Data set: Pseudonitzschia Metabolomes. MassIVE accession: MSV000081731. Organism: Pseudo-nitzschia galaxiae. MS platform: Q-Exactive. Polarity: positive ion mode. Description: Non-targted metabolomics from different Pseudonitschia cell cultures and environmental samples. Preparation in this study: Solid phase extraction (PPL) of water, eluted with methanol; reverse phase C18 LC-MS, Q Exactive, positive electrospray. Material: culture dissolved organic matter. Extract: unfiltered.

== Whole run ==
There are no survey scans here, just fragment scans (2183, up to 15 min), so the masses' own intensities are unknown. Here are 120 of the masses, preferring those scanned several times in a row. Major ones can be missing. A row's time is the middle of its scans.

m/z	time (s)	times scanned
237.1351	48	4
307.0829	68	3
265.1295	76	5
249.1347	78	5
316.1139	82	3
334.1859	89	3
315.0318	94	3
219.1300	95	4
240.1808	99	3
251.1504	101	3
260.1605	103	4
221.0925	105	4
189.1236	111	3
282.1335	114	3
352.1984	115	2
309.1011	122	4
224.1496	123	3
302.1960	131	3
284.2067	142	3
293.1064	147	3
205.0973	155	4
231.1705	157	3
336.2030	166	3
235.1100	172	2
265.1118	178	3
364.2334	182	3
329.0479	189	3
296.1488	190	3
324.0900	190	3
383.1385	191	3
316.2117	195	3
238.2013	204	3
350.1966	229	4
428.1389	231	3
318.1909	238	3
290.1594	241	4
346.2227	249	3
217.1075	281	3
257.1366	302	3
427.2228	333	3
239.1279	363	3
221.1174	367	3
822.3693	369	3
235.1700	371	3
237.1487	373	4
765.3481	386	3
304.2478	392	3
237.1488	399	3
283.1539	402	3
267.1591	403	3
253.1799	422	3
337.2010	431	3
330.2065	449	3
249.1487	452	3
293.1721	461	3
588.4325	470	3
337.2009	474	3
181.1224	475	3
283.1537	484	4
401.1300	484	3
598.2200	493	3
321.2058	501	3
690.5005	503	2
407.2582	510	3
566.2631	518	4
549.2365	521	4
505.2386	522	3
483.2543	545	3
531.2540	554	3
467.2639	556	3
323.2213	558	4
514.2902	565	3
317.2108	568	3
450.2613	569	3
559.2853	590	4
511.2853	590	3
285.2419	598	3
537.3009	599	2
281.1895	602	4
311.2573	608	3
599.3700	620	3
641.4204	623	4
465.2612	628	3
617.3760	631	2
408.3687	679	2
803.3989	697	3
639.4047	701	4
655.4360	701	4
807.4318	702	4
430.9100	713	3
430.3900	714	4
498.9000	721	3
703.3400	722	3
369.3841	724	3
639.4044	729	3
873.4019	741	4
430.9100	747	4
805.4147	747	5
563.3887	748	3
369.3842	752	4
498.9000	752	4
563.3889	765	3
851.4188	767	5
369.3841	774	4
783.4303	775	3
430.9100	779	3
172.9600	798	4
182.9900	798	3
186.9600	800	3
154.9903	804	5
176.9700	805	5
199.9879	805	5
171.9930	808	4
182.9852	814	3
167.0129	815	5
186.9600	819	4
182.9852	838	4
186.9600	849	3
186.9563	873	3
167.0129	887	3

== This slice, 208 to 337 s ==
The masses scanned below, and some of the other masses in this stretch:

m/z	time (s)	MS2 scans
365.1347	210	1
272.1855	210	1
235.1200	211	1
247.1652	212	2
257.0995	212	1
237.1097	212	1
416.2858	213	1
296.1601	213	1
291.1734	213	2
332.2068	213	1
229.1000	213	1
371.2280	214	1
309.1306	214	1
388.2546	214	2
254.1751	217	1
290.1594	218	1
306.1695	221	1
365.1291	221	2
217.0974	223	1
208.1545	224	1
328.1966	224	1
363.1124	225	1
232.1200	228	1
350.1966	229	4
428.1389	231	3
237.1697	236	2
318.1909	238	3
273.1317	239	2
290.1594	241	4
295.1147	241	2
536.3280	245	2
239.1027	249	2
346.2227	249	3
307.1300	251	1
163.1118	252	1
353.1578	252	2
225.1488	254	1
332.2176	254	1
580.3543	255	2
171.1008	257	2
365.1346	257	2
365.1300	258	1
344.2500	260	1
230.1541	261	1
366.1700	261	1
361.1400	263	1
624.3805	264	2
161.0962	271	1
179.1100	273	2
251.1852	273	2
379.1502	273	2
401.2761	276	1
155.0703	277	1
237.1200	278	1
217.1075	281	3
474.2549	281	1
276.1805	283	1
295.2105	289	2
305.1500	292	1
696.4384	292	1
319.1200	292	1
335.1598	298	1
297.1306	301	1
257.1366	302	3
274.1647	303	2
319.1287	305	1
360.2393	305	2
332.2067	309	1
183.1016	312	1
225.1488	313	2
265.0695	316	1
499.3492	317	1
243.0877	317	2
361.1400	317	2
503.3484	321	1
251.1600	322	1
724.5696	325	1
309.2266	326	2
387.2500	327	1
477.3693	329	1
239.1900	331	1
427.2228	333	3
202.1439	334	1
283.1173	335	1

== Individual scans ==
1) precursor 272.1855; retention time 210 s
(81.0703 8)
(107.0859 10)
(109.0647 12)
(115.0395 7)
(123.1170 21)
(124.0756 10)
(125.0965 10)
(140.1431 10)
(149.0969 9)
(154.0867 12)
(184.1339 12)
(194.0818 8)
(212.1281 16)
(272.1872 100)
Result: Best ion formula, uncertain: C14H26NO4+. Another ion of the same compound would help confirm this. Estimated probability 0.50.
Annotated peaks:
81.0703 C6H9+ (loss of C8H17NO4)
107.0859 C8H11+ (loss of C6H15NO4)
109.0647 C7H9O+ (loss of C7H17NO3)
115.0395 C5H7O3+ (loss of C9H19NO)
123.1170 C9H15+ (loss of C5H11NO4)
125.0965 C8H13O+ (loss of C6H13NO3)
149.0969 C10H13O+
154.0867 C8H12NO2+ (loss of C6H14O2)
184.1339 C10H18NO2+ (loss of C4H8O2)
212.1281 C11H18NO3+ (loss of C3H8O)
272.1872 precursor

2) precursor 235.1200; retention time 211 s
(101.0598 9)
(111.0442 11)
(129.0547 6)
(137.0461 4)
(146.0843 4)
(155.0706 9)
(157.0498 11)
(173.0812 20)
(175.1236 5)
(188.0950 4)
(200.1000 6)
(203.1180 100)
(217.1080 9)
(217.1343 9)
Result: Low-mass fragments fit 173.0812 C8H13O4+, 101.0598 C5H9O2+.

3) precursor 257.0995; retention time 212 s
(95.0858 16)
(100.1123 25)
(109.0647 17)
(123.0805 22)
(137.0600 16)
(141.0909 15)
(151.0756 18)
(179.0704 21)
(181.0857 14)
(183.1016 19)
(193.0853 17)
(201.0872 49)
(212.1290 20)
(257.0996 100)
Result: Low-mass fragments fit 141.0909 C8H13O2+, 95.0858 C7H11+.

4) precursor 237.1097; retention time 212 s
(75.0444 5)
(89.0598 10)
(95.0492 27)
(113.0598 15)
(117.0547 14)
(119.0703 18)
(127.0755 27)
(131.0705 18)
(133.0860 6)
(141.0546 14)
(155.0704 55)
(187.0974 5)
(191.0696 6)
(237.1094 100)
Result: Ion C11H18NaO4+, likely [M+Na]+ of C11H18O4; structure open. Estimated probability 0.82.
Annotated peaks:
75.0444 C3H7O2+ (loss of C8H11NaO2)
89.0598 C4H9O2+ (loss of C7H9NaO2)
95.0492 C6H7O+ (loss of C5H11NaO3)
113.0598 C6H9O2+ (loss of C5H9NaO2)
117.0547 C5H9O3+ (loss of C6H9NaO)
119.0703 C5H11O3+ (loss of C6H7NaO)
127.0755 C7H11O2+ (loss of C4H7NaO2)
131.0705 C6H11O3+ (loss of C5H7NaO)
133.0860 C6H13O3+ (loss of C5H5NaO)
141.0546 C7H9O3+ (loss of C4H9NaO)
155.0704 C8H11O3+ (loss of C3H7NaO)
187.0974 C9H15O4+ (loss of C2H3Na)
237.1094 precursor

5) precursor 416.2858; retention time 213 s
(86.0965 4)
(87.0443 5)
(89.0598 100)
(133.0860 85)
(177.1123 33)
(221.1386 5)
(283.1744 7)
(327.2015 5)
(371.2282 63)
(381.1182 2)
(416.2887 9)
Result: Ion C18H42NO9+, likely [M+NH4]+ of C18H38O9; structure open. Estimated probability 0.83. Class: Organooxygen compounds.
Chance of each structure for C18H38O9 [M+NH4]+:
41% 3,6,9,12,15,18,21,24-octaoxahexacosan-1-ol, CCOCCOCCOCCOCCOCCOCCOCCOCCO
59% none of these
Annotated peaks:
87.0443 C4H7O2+
89.0598 C4H9O2+
133.0860 C6H13O3+
177.1123 C8H17O4+
221.1386 C10H21O5+
283.1744 C12H27O7+ (loss of C6H15NO2)
327.2015 C14H31O8+ (loss of C4H11NO)
371.2282 C16H35O9+ (loss of C2H7N)
416.2887 precursor

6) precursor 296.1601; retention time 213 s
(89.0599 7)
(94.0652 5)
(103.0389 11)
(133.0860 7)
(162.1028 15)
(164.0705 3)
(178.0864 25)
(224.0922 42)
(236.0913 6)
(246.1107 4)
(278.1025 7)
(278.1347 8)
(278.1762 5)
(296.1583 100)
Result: Likely metal adduct ion. Estimated probability 0.56.

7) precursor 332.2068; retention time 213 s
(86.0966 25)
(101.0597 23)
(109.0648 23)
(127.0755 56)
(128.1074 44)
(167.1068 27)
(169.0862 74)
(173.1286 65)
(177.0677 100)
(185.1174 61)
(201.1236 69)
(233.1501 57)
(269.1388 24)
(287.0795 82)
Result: Best ion formula, uncertain: C16H30NO6+. This scan alone may not settle the call. Estimated probability 0.81.
Annotated peaks:
101.0597 C5H9O2+
109.0648 C7H9O+
127.0755 C7H11O2+
167.1068 C10H15O2+ (loss of C6H15NO4)
169.0862 C9H13O3+ (loss of C7H17NO3)
185.1174 C10H17O3+ (loss of C6H13NO3)
269.1388 C14H21O5+

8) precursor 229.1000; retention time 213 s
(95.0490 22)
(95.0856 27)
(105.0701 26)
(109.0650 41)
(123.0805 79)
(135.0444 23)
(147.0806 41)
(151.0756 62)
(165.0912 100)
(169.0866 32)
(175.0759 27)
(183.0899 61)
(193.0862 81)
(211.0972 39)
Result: Low-mass fragments fit 165.0912 C10H13O2+, 151.0756 C9H11O2+, 123.0805 C8H11O+, 109.0650 C7H9O+, 105.0701 C8H9+, 95.0856 C7H11+, 95.0490 C6H7O+.

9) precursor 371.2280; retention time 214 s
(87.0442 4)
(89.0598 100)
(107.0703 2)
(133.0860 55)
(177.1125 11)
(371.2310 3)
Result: [M+H]+ of C16H34O9: Octaethylene glycol, OCCOCCOCCOCCOCCOCCOCCOCCO. Estimated probability 0.92. Class: Organooxygen compounds.
Chance of each structure for C16H34O9 [M+H]+:
92% Octaethylene glycol, OCCOCCOCCOCCOCCOCCOCCOCCO
8% none of these
Annotated peaks:
87.0442 C4H7O2+
89.0598 C4H9O2+ (piece *CCOCCO)
133.0860 C6H13O3+ (piece *CCOCCOCCO)
177.1125 C8H17O4+ (piece *CCOCCOCCOCCO)
371.2310 precursor

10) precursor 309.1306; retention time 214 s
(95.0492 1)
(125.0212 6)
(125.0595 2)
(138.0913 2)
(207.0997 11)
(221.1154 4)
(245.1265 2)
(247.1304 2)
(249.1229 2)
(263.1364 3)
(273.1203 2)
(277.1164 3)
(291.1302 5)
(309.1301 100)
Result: Ion C14H22NaO6+, likely [M+Na]+ of C14H22O6; structure open. Another ion of the same compound would help confirm this. Estimated probability 0.90.
Annotated peaks:
95.0492 C6H7O+
125.0212 C4H6NaO3+ (loss of C10H16O3)
125.0595 C7H9O2+ (loss of C7H13NaO4)
207.0997 C10H16NaO3+ (loss of C4H6O3)
221.1154 C11H18NaO3+ (loss of C3H4O3)
247.1304 C13H20NaO3+ (loss of CH2O3)
309.1301 precursor

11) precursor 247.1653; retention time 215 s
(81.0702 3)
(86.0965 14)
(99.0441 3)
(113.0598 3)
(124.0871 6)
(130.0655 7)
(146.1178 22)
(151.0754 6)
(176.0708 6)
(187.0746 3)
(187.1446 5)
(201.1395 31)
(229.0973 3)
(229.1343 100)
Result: Ion formula C11H23N2O4+; adduct and structure open. This scan alone may not settle the call.

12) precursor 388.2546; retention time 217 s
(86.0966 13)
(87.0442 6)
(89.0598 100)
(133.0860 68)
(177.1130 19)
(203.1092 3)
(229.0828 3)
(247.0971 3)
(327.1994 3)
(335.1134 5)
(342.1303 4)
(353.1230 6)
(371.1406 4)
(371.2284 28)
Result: Comes out with scan 9, and together they fit one molecule, C16H34O9, as [M+H]+ there and [M+NH4]+ here. Likely Octaethylene glycol, OCCOCCOCCOCCOCCOCCOCCOCCO (C16H34O9, [M+NH4]+). Estimated probability 0.88. Class: Organooxygen compounds.
Chance of each structure for C16H34O9 [M+NH4]+:
88% Octaethylene glycol, OCCOCCOCCOCCOCCOCCOCCOCCO
12% none of these
Annotated peaks:
87.0442 C4H7O2+
89.0598 C4H9O2+ (piece *CCOCCO)
133.0860 C6H13O3+ (piece *CCOCCOCCO)
177.1130 C8H17O4+ (piece *CCOCCOCCOCCO)
371.2284 C16H35O9+ (loss of NH3)

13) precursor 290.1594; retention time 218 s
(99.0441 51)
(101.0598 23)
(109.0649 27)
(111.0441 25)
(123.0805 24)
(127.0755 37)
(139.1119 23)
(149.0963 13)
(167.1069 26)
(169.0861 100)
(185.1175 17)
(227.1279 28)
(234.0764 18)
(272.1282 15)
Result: Ranked ion formulas (unconfirmed): C13H24NO6+, score 0.81. Assuming C13H24NO6+: fragments: 227.1279 C12H19O4+, 185.1175 C10H17O3+, 169.0861 C9H13O3+, 167.1069 C10H15O2+, 149.0963 C10H13O+, 139.1119 C9H15O+, 127.0755 C7H11O2+, 123.0805 C8H11O+, 111.0441 C6H7O2+, 109.0649 C7H9O+, 101.0598 C5H9O2+, 99.0441 C5H7O2+.

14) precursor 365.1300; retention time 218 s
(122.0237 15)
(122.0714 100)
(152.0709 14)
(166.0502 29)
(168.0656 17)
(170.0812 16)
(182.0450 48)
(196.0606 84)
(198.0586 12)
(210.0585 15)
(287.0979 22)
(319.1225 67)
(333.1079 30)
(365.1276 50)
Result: Low-mass fragments fit 170.0812 C8H12NO3+, 168.0656 C8H10NO3+, 152.0709 C8H10NO2+, 122.0714 C6H8N3+.

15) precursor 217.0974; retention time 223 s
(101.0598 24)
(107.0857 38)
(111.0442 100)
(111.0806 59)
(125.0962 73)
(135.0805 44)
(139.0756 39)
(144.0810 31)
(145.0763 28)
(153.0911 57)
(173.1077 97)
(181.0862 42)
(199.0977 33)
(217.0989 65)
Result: Mass differences fit CO2 to 173.1077. Ranked ion formulas (unconfirmed): C12H13N2O2+, score 0.76. Assuming C12H13N2O2+: assigned ions: 173.1077 C11H13N2+, 145.0763 C9H9N2+, 144.0810 C10H10N+, 139.0756 C8H11O2+, 135.0805 C9H11O+, 111.0442 C6H7O2+, 107.0857 C8H11+, 101.0598 C5H9O2+.

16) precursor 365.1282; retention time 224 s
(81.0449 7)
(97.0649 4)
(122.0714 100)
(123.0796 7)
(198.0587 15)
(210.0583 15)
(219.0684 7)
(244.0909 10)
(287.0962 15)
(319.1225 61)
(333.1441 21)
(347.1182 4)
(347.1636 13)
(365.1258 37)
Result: Mass differences fit CH2O2 to 319.1225. Ranked ion formulas (unconfirmed): C14H15F2N8O2+, score 0.66; C16H21N4O4S+, score 0.34. If right, neutral C14H14F2N8O2, [M+H]+. Assuming C14H15F2N8O2+: fragments: 347.1182 C14H13F2N8O+, 319.1225 C13H13F2N8+, 210.0583 C8H6F2N5+, 198.0587 C7H6F2N5+, 122.0714 C6H8N3+, 81.0449 C4H5N2+.

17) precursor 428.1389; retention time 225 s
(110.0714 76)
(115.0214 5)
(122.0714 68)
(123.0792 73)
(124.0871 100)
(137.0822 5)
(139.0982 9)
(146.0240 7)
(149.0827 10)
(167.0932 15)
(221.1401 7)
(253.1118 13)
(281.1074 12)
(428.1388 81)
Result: Ranked ion formulas (unconfirmed): C20H22N5O4S+, score 0.54. If right, neutral C20H21N5O4S, [M+H]+. Assuming C20H22N5O4S+: peaks explained: 281.1074 C12H17N4O2S+, 253.1118 C11H17N4OS+, 167.0932 C7H11N4O+, 149.0827 C7H9N4+, 139.0982 C6H11N4+, 137.0822 C6H9N4+, 124.0871 C6H10N3+, 122.0714 C6H8N3+, 115.0214 C5H7OS+, 110.0714 C5H8N3+.

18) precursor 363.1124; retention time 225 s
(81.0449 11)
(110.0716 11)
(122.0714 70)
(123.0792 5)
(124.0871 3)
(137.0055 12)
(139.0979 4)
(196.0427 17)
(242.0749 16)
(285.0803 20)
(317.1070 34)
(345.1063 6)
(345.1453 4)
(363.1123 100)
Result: Best ion formula, uncertain: C16H19N4O4S+. Estimated probability 0.85.
Chance of each structure for C16H19N4O4S [M]+:
18% Cc1ncc(C[n+]2csc(CCOC(=O)C=CC(=O)O)c2C)c(N)n1 (in silico)
82% none of these
Annotated peaks:
81.0449 C4H5N2+
110.0716 C5H8N3+
122.0714 C6H8N3+
124.0871 C6H10N3+
137.0055 C7H5OS+
139.0979 C6H11N4+
196.0427 C9H10NO2S+ (loss of C7H9N3O2)
242.0749 C13H12N3S+ (loss of C3H7NO4)
285.0803 C14H13N4OS+ (loss of C2H6O3)
317.1070 C15H17N4O2S+ (loss of CH2O2)
363.1123 precursor

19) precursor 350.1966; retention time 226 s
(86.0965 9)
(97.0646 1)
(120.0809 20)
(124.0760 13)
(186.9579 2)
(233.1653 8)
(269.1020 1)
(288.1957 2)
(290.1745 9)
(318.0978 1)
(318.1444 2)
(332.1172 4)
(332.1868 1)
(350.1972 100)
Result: Best ion formula, uncertain: C19H28NO5+. This scan alone may not settle the call. Estimated probability 0.84.
Annotated peaks:
86.0965 C5H12N+
97.0646 C6H9O+
120.0809 C8H10N+
124.0760 C7H10NO+
288.1957 C18H26NO2+ (loss of CH2O3)
290.1745 C17H24NO3+ (loss of C2H4O2)
332.1868 C19H26NO4+ (loss of H2O)
350.1972 precursor

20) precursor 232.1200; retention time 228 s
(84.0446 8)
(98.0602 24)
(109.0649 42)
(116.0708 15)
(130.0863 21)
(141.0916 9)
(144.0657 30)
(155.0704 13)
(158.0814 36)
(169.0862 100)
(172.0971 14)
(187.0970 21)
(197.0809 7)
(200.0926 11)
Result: Low-mass fragments fit 172.0971 C8H14NO3+, 169.0862 C9H13O3+, 158.0814 C7H12NO3+, 155.0704 C8H11O3+, 144.0657 C6H10NO3+, 141.0916 C8H13O2+, 130.0863 C6H12NO2+, 116.0708 C5H10NO2+, 109.0649 C7H9O+, 98.0602 C5H8NO+, 84.0446 C4H6NO+.

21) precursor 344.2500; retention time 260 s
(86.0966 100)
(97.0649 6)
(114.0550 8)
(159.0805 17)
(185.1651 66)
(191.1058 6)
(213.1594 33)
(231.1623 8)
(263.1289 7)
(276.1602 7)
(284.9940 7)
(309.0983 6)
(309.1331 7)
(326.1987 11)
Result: Low-mass fragments fit 114.0550 C5H8NO2+, 97.0649 C6H9O+, 86.0966 C5H12N+. Possible markers: 86.0966 (leucine or isoleucine immonium).

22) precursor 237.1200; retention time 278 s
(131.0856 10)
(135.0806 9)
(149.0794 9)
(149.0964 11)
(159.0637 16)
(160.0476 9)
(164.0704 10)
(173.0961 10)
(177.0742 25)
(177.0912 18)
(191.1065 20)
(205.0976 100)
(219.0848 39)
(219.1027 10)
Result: Not annotated.

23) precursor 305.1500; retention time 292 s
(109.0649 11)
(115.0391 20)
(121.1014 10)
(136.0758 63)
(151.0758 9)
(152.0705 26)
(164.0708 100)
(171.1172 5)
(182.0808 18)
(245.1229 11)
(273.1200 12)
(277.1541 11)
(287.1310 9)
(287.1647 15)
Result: Best ion formula, uncertain: C16H21N2O4+. Estimated probability 0.87.
Annotated peaks:
109.0649 C7H9O+ (loss of C9H12N2O3)
115.0391 C5H7O3+ (loss of C11H14N2O)
121.1014 C9H13+ (loss of C7H8N2O4)
136.0758 C8H10NO+ (loss of C8H11NO3)
151.0758 C9H11O2+ (loss of C7H10N2O2)
152.0705 C8H10NO2+ (loss of C8H11NO2)
164.0708 C9H10NO2+ (loss of C7H11NO2)
171.1172 C13H15+ (loss of C3H6N2O4)
182.0808 C9H12NO3+ (loss of C7H9NO)
277.1541 C15H21N2O3+ (loss of CO)

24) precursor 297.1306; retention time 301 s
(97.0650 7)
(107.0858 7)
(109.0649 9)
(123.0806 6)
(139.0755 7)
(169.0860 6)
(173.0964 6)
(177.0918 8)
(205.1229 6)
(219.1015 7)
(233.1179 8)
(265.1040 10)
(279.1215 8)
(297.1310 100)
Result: Best ion formula, uncertain: C13H22NaO6+. This spectrum alone may not be enough to confirm it. Estimated probability 0.52.
Annotated peaks:
97.0650 C6H9O+
107.0858 C8H11+ (loss of C5H11NaO6)
109.0649 C7H9O+ (loss of C6H13NaO5)
123.0806 C8H11O+ (loss of C5H11NaO5)
139.0755 C8H11O2+ (loss of C5H11NaO4)
169.0860 C9H13O3+ (loss of C4H9NaO3)
173.0964 C12H13O+
177.0918 C11H13O2+
205.1229 C13H17O2+
219.1015 C13H15O3+
265.1040 C12H18NaO5+ (loss of CH4O)
279.1215 C13H20NaO5+ (loss of H2O)
297.1310 precursor

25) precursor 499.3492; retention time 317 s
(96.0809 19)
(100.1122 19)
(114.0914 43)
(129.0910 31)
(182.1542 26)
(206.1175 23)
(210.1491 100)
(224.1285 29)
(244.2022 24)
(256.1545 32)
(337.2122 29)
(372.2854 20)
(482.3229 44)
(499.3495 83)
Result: Ion C25H47N4O6+, likely [M+H]+ of C25H46N4O6; structure open. Estimated probability 1.00. Class: Fatty Acyls.
Annotated peaks:
96.0809 C6H10N+
100.1122 C6H14N+
114.0914 C6H12NO+
129.0910 C7H13O2+
182.1542 C11H20NO+
206.1175 C12H16NO2+
210.1491 C12H20NO2+
224.1285 C12H18NO3+
244.2022 C12H26N3O2+
256.1545 C13H22NO4+
337.2122 C18H29N2O4+ (loss of C7H18N2O2)
372.2854 C19H38N3O4+ (loss of C6H9NO2)
482.3229 C25H44N3O6+ (loss of NH3)
499.3495 precursor

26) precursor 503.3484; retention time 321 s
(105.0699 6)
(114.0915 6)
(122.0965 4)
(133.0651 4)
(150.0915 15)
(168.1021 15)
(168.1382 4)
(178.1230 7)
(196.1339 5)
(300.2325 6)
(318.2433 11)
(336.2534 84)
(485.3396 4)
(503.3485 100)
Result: Ion formula C29H47N2O5+; adduct and structure open. Estimated probability 0.97.
Annotated peaks:
105.0699 C8H9+
114.0915 C6H12NO+
122.0965 C8H12N+
133.0651 C9H9O+
150.0915 C9H12NO+
168.1021 C9H14NO2+
168.1382 C10H18NO+
178.1230 C11H16NO+
196.1339 C11H18NO2+
300.2325 C20H30NO+
318.2433 C20H32NO2+ (loss of C9H15NO3)
336.2534 C20H34NO3+ (loss of C9H13NO2)
503.3485 precursor

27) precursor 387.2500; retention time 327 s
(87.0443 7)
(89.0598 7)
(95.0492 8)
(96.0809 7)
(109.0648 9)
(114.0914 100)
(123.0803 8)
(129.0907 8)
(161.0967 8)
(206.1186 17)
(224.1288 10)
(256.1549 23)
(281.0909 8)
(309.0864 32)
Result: Ion C19H35N2O6+, likely [M+H]+ of C19H34N2O6; structure open. This scan alone may not settle the call. Estimated probability 0.78.
Annotated peaks:
87.0443 C4H7O2+
89.0598 C4H9O2+
95.0492 C6H7O+
96.0809 C6H10N+
109.0648 C7H9O+
114.0914 C6H12NO+
123.0803 C8H11O+
129.0907 C7H13O2+
161.0967 C11H13O+
206.1186 C12H16NO2+
224.1288 C12H18NO3+ (loss of C7H17NO3)
256.1549 C13H22NO4+ (loss of C6H13NO2)

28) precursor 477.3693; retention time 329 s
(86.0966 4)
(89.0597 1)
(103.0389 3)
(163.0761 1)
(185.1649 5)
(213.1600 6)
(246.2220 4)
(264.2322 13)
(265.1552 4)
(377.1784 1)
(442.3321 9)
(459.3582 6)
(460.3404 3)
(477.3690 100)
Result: Best ion formula, uncertain: C28H49N2O4+. Estimated probability 0.90.
Annotated peaks:
86.0966 C5H12N+
103.0389 C4H7O3+
163.0761 C10H11O2+
185.1649 C10H21N2O+
213.1600 C11H21N2O2+
246.2220 C17H28N+
264.2322 C17H30NO+
265.1552 C14H21N2O3+
442.3321 C28H44NO3+ (loss of H2O + NH3)
459.3582 C28H47N2O3+ (loss of H2O)
477.3690 precursor

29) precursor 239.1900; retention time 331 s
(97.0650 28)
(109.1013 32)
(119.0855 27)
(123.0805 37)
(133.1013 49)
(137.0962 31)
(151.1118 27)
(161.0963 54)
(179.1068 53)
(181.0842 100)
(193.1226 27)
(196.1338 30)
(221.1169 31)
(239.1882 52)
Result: Not annotated.

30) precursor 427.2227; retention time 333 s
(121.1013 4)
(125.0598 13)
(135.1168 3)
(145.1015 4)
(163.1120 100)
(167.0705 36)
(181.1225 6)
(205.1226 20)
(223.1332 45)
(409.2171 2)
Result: Low-mass fragments fit 167.0705 C9H11O3+, 163.1120 C11H15O+, 125.0598 C7H9O2+.

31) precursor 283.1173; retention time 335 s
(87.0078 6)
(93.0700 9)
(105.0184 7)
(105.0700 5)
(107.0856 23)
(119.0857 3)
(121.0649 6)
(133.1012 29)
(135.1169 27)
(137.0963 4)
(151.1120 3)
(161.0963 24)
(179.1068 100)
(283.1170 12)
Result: Ion C14H19O6+, likely [M+H]+ of C14H18O6; structure open. Estimated probability 0.84.
Annotated peaks:
87.0078 C3H3O3+ (loss of C11H16O3)
93.0700 C7H9+ (loss of C7H10O6)
105.0184 C3H5O4+ (loss of C11H14O2)
105.0700 C8H9+ (loss of C6H10O6)
107.0856 C8H11+ (loss of C6H8O6)
121.0649 C8H9O+ (loss of C6H10O5)
133.1012 C10H13+ (loss of C4H6O6)
135.1169 C10H15+ (loss of C4H4O6)
161.0963 C11H13O+ (loss of C3H6O5)
179.1068 C11H15O2+ (loss of C3H4O4)
283.1170 precursor

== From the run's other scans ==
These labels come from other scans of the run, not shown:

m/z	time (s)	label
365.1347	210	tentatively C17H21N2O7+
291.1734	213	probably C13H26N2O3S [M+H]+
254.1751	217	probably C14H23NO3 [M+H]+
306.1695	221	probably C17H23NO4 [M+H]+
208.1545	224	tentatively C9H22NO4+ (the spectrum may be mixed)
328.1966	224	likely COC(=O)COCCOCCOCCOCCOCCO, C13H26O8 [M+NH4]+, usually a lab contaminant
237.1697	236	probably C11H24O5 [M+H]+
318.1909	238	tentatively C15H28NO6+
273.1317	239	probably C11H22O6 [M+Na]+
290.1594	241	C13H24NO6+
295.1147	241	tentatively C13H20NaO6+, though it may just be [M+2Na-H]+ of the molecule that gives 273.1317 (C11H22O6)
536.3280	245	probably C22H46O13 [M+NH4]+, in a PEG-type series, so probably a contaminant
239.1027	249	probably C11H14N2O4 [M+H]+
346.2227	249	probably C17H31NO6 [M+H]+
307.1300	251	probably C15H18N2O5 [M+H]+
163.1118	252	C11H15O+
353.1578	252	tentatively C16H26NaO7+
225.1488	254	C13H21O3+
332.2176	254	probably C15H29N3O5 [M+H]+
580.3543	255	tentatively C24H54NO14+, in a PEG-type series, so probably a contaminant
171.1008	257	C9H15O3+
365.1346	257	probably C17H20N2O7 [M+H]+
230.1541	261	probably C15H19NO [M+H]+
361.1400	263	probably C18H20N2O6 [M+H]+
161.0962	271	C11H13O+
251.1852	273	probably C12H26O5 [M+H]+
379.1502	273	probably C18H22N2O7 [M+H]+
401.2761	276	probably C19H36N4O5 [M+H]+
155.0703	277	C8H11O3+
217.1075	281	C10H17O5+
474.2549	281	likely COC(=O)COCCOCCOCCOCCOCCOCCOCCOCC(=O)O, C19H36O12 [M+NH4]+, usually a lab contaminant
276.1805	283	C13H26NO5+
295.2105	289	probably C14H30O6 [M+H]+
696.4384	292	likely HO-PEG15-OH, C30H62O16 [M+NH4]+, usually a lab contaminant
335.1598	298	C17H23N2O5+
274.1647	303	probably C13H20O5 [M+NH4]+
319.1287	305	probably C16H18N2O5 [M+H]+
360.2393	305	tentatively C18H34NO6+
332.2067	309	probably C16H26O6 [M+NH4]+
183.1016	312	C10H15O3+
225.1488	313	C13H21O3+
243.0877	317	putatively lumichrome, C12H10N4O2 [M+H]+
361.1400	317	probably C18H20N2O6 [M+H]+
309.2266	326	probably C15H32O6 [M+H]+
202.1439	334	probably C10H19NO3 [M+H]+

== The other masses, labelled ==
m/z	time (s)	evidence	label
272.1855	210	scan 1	tentatively C14H26NO4+
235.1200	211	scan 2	unassigned
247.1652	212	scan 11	probably C11H23N2O4+
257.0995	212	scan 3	unassigned
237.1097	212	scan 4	probably C11H18O4 [M+Na]+
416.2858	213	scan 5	probably C18H38O9 [M+NH4]+, in a PEG-type series, so probably a contaminant
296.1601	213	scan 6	probably a metal adduct ion
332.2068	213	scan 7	tentatively C16H30NO6+
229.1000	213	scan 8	unassigned
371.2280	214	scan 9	Octaethylene glycol, C16H34O9 [M+H]+, usually a lab contaminant
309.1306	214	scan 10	probably C14H22O6 [M+Na]+
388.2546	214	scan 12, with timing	probably [M+NH4]+ of the molecule that gives 371.2280 (Octaethylene glycol), usually a lab contaminant
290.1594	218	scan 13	unassigned
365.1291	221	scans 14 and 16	unassigned
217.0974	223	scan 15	unassigned
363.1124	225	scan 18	tentatively C16H19N4O4S+
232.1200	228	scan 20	unassigned
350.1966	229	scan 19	tentatively C19H28NO5+
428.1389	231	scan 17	unassigned
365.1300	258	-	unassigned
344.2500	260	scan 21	unassigned
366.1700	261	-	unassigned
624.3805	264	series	probably a PEG-type polymer or detergent, one of a series 44.026 Da apart in neutral mass
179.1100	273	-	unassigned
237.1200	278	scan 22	unassigned
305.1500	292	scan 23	tentatively C16H21N2O4+
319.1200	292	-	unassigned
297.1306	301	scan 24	tentatively C13H22NaO6+
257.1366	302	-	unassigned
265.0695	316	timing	probably [M+Na]+ of the molecule that gives 243.0877 (putatively lumichrome)
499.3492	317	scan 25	probably C25H46N4O6 [M+H]+
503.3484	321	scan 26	C29H47N2O5+
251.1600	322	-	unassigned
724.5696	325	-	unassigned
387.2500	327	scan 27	probably C19H34N2O6 [M+H]+
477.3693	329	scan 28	tentatively C28H49N2O4+
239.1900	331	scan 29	unassigned
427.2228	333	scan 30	unassigned
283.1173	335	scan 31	probably C14H18O6 [M+H]+

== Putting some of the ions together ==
- At 214 s, 2 masses probably come from one molecule, Octaethylene glycol (C16H34O9), usually a lab contaminant: 371.2280 [M+H]+ and 388.2546 [M+NH4]+.
- At 317 s, 2 masses probably come from one molecule, putatively lumichrome (C12H10N4O2): 243.0877 [M+H]+ and 265.0695 [M+Na]+.